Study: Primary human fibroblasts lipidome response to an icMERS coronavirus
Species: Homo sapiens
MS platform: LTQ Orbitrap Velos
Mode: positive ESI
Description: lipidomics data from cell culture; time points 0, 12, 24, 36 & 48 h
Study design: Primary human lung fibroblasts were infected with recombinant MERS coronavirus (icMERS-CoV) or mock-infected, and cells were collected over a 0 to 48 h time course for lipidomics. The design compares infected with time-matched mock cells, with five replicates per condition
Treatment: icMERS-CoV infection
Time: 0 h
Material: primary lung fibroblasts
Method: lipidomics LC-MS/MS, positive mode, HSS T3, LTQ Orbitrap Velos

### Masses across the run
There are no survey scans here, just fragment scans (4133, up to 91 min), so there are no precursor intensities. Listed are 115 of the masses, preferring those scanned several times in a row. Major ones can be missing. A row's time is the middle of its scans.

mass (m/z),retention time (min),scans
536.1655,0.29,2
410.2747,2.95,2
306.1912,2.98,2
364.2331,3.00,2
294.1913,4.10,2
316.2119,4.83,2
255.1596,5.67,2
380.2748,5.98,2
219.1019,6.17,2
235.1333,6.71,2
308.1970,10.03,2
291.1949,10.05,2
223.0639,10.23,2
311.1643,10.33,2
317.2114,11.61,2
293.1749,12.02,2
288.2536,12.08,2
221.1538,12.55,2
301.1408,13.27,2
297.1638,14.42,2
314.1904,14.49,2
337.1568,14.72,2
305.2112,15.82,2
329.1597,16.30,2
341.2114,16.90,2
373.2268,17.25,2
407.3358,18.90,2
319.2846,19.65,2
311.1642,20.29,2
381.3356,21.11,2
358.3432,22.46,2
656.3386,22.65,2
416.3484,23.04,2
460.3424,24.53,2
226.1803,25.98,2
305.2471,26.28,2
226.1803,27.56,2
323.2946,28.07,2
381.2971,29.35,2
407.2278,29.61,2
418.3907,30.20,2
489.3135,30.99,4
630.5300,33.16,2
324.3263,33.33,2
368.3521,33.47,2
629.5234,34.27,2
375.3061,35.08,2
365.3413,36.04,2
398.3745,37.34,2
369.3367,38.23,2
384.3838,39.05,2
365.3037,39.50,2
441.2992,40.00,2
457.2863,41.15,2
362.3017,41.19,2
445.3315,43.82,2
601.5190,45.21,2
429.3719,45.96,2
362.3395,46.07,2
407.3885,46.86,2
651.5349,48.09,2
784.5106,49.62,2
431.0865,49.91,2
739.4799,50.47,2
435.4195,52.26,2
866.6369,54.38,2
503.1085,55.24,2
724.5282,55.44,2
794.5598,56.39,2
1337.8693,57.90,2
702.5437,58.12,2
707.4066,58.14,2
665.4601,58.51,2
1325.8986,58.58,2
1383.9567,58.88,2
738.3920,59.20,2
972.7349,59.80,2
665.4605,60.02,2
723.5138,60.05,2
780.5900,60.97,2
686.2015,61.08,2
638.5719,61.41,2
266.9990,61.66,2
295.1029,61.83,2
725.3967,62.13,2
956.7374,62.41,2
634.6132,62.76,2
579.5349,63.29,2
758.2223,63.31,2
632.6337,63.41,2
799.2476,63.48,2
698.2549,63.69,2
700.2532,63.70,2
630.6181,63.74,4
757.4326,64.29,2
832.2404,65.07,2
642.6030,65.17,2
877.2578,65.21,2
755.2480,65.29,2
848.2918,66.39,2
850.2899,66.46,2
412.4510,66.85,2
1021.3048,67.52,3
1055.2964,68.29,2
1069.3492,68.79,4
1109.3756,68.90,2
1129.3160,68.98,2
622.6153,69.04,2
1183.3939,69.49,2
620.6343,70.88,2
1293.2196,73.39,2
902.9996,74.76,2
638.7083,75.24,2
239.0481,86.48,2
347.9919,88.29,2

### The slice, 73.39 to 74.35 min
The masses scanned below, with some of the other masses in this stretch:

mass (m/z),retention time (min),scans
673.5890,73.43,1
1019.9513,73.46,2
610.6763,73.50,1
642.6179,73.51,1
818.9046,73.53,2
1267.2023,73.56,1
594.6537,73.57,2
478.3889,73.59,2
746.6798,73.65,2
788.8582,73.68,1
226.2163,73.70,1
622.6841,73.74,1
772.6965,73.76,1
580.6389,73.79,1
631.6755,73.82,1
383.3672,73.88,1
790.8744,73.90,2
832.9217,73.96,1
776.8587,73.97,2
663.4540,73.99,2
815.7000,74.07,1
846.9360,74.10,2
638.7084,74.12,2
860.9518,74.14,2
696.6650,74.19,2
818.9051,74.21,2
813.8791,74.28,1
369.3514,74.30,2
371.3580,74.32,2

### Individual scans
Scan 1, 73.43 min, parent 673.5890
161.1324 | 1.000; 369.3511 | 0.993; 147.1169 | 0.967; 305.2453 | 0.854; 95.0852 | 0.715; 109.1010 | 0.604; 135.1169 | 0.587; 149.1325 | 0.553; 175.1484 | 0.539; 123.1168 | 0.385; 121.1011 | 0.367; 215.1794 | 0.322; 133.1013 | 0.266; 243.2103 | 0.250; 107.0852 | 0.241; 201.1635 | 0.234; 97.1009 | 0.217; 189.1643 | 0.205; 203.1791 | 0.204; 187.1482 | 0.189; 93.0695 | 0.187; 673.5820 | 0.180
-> Ion C45H78NaO2+, likely [M+Na]+ of C45H78O2; structure open. Estimated probability 0.93.
Fragment ions: 673.5820 C45H78NaO2+ (precursor); 305.2453 C18H34NaO2+; 243.2103 C18H27+; 215.1794 C16H23+; 203.1791 C15H23+; 201.1635 C15H21+; 189.1643 C14H21+; 187.1482 C14H19+; 175.1484 C13H19+; 161.1324 C12H17+; 149.1325 C11H17+; 147.1169 C11H15+; 135.1169 C10H15+; 133.1013 C10H13+; 123.1168 C9H15+; 121.1011 C9H13+; 109.1010 C8H13+; 107.0852 C8H11+; 97.1009 C7H13+; 95.0852 C7H11+; 93.0695 C7H9+

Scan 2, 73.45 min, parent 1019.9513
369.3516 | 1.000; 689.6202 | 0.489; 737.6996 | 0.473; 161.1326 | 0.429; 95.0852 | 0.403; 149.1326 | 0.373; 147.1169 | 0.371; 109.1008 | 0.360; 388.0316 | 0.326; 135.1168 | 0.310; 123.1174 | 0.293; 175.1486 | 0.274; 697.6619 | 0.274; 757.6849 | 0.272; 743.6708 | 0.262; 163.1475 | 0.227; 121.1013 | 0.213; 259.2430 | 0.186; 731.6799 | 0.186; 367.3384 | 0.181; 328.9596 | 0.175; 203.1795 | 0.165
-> Tentative composition C72H123O2+. Estimated probability 0.58.
Structure candidates for C72H122O2 [M+H]+, most likely first: CC(C)CCCC(C)C1CCC2C3CC=C4CC(CCCCCCCCC=CCCCCCCCC(=O)OC5CCC6(C)C(=CCC7C6CCC6(C)C(C(C)CCCC(C)C)CCC76)C5)CCC4(C)C3CCC12C 21%; none of these 79%
Fragment ions: 757.6849 C53H89O2+; 743.6708 C52H87O2+; 737.6996 C54H89+; 697.6619 C51H85+; 689.6202 C48H81O2+; 369.3516 C27H45+; 259.2430 C19H31+; 203.1795 C15H23+; 175.1486 C13H19+; 163.1475 C12H19+; 161.1326 C12H17+; 149.1326 C11H17+; 147.1169 C11H15+; 135.1168 C10H15+; 123.1174 C9H15+; 121.1013 C9H13+; 109.1008 C8H13+; 95.0852 C7H11+

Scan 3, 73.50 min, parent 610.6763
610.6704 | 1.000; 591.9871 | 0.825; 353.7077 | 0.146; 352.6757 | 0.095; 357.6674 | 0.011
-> Likely inorganic or metal-containing ion. Estimated probability 0.65.

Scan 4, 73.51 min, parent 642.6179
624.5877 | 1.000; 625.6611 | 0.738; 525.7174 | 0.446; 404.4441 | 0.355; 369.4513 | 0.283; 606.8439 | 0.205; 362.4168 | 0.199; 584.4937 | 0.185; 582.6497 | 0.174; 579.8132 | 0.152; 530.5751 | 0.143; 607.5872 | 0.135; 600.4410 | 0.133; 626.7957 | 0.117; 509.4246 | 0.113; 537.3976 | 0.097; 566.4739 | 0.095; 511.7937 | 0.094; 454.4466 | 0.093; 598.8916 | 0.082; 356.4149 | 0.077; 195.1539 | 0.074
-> Tentative composition C43H80NO2+.

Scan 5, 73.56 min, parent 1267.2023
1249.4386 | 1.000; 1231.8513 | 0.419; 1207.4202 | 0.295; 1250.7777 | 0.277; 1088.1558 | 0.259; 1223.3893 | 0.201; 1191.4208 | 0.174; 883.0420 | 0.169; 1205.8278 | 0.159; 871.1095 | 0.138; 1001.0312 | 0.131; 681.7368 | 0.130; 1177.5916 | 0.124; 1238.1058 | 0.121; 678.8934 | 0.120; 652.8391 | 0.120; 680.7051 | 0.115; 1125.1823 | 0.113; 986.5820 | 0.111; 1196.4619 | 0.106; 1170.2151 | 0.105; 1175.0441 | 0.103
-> Tentative composition C86H156NO4+. This ion alone may not settle the call.

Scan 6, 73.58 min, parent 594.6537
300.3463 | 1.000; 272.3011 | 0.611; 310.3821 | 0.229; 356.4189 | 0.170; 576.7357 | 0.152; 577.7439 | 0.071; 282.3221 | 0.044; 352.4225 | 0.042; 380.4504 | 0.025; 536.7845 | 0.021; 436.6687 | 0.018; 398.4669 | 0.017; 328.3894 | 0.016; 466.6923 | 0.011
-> The ion is C40H84NO+. A better scan would help confirm this. Some main peaks are unassigned, so the spectrum may be mixed.

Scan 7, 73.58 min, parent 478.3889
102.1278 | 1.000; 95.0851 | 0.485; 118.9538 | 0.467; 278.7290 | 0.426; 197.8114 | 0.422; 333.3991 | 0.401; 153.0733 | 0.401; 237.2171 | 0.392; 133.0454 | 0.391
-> Tentative composition C29H52NO4+.

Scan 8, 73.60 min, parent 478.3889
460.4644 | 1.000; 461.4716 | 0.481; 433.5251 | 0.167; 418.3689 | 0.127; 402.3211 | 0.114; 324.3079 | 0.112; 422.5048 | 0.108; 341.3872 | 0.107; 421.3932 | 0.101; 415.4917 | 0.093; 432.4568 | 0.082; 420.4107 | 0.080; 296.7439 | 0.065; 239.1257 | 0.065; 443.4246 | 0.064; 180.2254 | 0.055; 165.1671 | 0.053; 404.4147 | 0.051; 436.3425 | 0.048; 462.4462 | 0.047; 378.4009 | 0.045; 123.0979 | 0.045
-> Tentative composition C29H52NO4+. Some main peaks are unassigned, so the spectrum may be mixed.

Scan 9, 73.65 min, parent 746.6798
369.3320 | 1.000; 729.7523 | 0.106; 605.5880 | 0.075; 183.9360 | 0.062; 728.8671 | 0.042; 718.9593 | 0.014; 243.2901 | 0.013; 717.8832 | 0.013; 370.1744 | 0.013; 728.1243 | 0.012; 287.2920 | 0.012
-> Tentative composition C51H88NO2+. A better scan would help confirm this. Some main peaks are unassigned, so the spectrum may be mixed.

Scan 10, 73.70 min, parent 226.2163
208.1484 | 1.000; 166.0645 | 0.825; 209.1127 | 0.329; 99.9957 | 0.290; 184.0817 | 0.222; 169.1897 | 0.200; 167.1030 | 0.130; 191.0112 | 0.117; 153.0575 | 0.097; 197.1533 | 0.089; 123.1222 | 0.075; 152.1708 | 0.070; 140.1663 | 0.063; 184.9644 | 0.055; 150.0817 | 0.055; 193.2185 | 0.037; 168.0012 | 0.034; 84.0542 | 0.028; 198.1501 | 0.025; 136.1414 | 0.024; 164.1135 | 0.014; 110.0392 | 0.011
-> Tentative composition C14H28NO+. A better scan would help confirm this. Some main peaks are unassigned, so the spectrum may be mixed.

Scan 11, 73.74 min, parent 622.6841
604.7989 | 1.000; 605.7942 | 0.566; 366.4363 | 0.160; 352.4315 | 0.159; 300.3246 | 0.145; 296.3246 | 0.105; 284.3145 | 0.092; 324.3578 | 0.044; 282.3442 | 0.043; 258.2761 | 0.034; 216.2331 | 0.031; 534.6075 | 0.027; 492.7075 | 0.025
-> Tentative composition C42H88NO+. A better scan would help confirm this.

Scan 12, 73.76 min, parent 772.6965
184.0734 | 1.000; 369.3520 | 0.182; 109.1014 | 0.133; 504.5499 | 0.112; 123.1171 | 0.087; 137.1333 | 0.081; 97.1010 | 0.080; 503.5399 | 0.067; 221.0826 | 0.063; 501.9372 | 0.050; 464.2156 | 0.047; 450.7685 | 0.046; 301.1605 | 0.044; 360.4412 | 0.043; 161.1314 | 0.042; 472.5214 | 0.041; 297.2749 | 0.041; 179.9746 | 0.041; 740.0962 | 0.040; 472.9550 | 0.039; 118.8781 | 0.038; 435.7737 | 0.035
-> Small ions: 137.1333 C10H17+, 123.1171 C9H15+, 109.1014 C8H13+, 97.1010 C7H13+.

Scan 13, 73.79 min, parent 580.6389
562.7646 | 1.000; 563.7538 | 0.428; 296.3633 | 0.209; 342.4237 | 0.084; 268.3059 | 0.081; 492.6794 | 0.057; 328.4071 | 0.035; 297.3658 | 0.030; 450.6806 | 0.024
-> Likely inorganic or metal-containing ion. Estimated probability 0.80.

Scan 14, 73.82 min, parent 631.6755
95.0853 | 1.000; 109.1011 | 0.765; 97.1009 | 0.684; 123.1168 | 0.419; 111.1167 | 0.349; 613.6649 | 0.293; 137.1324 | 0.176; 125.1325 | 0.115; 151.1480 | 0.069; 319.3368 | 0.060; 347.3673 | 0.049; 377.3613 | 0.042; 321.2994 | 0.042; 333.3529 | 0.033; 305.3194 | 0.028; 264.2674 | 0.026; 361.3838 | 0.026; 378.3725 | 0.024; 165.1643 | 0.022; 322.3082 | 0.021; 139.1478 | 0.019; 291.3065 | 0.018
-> Ion C44H87O+, likely [M+H]+ of C44H86O; structure open. Estimated probability 0.80.
Structure candidates for C44H86O [M+H]+, most likely first: CCCCCCCCC=CCCCCCCCCCCCCC(O)CCCCCCCCCCCC=CCCCCCCCC (in silico) 8%; CCCCCCCCC=CCCCCCCCCCCCCCC(=O)CCCCCCCCCCCCCCCCCCCC (in silico) 3%; none of these 89%
Fragment ions: 613.6649 C44H85+; 347.3673 C25H47+; 319.3368 C23H43+; 151.1480 C11H19+; 137.1324 C10H17+; 125.1325 C9H17+; 123.1168 C9H15+; 111.1167 C8H15+; 109.1011 C8H13+; 97.1009 C7H13+; 95.0853 C7H11+

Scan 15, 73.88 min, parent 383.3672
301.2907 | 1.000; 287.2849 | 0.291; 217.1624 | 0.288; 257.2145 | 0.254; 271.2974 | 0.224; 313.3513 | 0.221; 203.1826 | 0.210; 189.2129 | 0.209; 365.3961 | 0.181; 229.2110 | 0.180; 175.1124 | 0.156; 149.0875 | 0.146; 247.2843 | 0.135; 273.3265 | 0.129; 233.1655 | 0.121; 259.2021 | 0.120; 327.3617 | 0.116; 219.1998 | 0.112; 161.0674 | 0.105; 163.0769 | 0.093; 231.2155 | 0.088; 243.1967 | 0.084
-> The ion is C28H47+. A better scan would help confirm this. Some main peaks are unassigned, so the spectrum may be mixed.

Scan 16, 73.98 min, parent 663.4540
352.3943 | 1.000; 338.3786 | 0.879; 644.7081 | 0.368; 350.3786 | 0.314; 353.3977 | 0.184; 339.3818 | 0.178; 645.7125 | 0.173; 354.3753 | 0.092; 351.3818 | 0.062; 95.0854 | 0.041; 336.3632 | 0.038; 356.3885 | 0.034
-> The ion is C42H64O4P+. A better scan would help confirm this.

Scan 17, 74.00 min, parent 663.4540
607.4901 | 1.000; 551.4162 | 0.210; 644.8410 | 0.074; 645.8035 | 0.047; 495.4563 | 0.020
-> The ion is C42H64O4P+. A better scan would help confirm this.

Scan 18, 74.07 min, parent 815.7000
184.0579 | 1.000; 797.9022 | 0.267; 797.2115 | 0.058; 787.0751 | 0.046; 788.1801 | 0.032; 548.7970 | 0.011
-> Tentative composition C47H96N2O6P+. Some main peaks are unassigned, so the spectrum may be mixed.

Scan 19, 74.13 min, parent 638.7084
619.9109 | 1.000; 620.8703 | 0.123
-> Likely inorganic or metal-containing ion. A better scan would help confirm this. Estimated probability 0.54.

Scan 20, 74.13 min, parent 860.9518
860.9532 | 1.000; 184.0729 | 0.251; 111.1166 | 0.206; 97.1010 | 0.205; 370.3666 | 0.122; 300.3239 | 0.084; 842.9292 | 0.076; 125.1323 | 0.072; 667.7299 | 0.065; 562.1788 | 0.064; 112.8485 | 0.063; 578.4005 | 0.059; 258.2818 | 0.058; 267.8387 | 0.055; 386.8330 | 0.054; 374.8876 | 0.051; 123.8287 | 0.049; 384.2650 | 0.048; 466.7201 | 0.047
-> Small ions: 125.1323 C9H17+, 111.1166 C8H15+, 97.1010 C7H13+.

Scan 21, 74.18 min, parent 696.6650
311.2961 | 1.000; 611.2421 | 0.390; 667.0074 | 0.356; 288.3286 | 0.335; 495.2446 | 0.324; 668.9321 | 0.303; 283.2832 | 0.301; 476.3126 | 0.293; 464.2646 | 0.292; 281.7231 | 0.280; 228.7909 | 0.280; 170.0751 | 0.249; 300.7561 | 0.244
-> Tentative composition C47H86NO2+.

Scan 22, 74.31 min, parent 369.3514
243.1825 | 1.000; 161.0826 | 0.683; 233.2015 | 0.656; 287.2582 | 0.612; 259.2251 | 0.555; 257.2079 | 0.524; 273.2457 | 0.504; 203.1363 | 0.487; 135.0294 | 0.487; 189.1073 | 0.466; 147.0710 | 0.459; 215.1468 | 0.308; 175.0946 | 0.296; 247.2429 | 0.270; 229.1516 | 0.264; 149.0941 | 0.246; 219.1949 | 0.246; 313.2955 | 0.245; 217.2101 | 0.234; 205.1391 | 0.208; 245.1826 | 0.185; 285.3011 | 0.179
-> The ion is C27H45+. A better scan would help confirm this. Some main peaks are unassigned, so the spectrum may be mixed.

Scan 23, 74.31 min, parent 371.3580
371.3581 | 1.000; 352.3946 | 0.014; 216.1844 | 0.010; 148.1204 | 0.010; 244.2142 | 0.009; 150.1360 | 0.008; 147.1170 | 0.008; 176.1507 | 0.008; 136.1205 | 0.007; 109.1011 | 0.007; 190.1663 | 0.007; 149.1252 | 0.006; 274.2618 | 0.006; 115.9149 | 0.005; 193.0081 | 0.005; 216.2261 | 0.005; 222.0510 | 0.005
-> Tentative composition C27H45+. The selected precursor is its M+2 isotope peak.

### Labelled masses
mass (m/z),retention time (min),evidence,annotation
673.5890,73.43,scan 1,probably C45H78O2 [M+Na]+
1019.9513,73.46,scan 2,tentatively C72H123O2+
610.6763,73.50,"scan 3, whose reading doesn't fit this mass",not assigned
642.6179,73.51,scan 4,tentatively C43H80NO2+
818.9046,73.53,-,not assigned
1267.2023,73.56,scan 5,tentatively C86H156NO4+
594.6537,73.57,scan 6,probably C40H84NO+ (the spectrum may be mixed)
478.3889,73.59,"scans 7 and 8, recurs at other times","tentatively C29H52NO4+ (perhaps background, or a peak's tail)"
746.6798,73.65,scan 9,tentatively C51H88NO2+ (the spectrum may be mixed)
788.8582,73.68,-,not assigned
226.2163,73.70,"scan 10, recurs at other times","tentatively C14H28NO+ (the spectrum may be mixed) (perhaps background, or a peak's tail)"
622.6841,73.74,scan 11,tentatively C42H88NO+
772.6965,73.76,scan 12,not assigned
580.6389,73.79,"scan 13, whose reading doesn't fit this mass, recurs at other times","not assigned (perhaps background, or a peak's tail)"
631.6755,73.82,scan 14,probably C44H86O [M+H]+
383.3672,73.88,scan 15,probably C28H47+ (the spectrum may be mixed)
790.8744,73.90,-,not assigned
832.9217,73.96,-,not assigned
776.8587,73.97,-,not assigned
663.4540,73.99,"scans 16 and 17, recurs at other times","probably C42H64O4P+ (perhaps background, or a peak's tail)"
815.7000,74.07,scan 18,tentatively C47H96N2O6P+ (the spectrum may be mixed)
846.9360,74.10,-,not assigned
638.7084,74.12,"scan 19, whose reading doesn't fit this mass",not assigned
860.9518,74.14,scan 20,not assigned
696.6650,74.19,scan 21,tentatively C47H86NO2+
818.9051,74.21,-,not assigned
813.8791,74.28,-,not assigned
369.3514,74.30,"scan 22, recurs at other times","probably C27H45+ (the spectrum may be mixed) (perhaps background, or a peak's tail)"
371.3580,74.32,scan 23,perhaps an isotope peak of C27H45+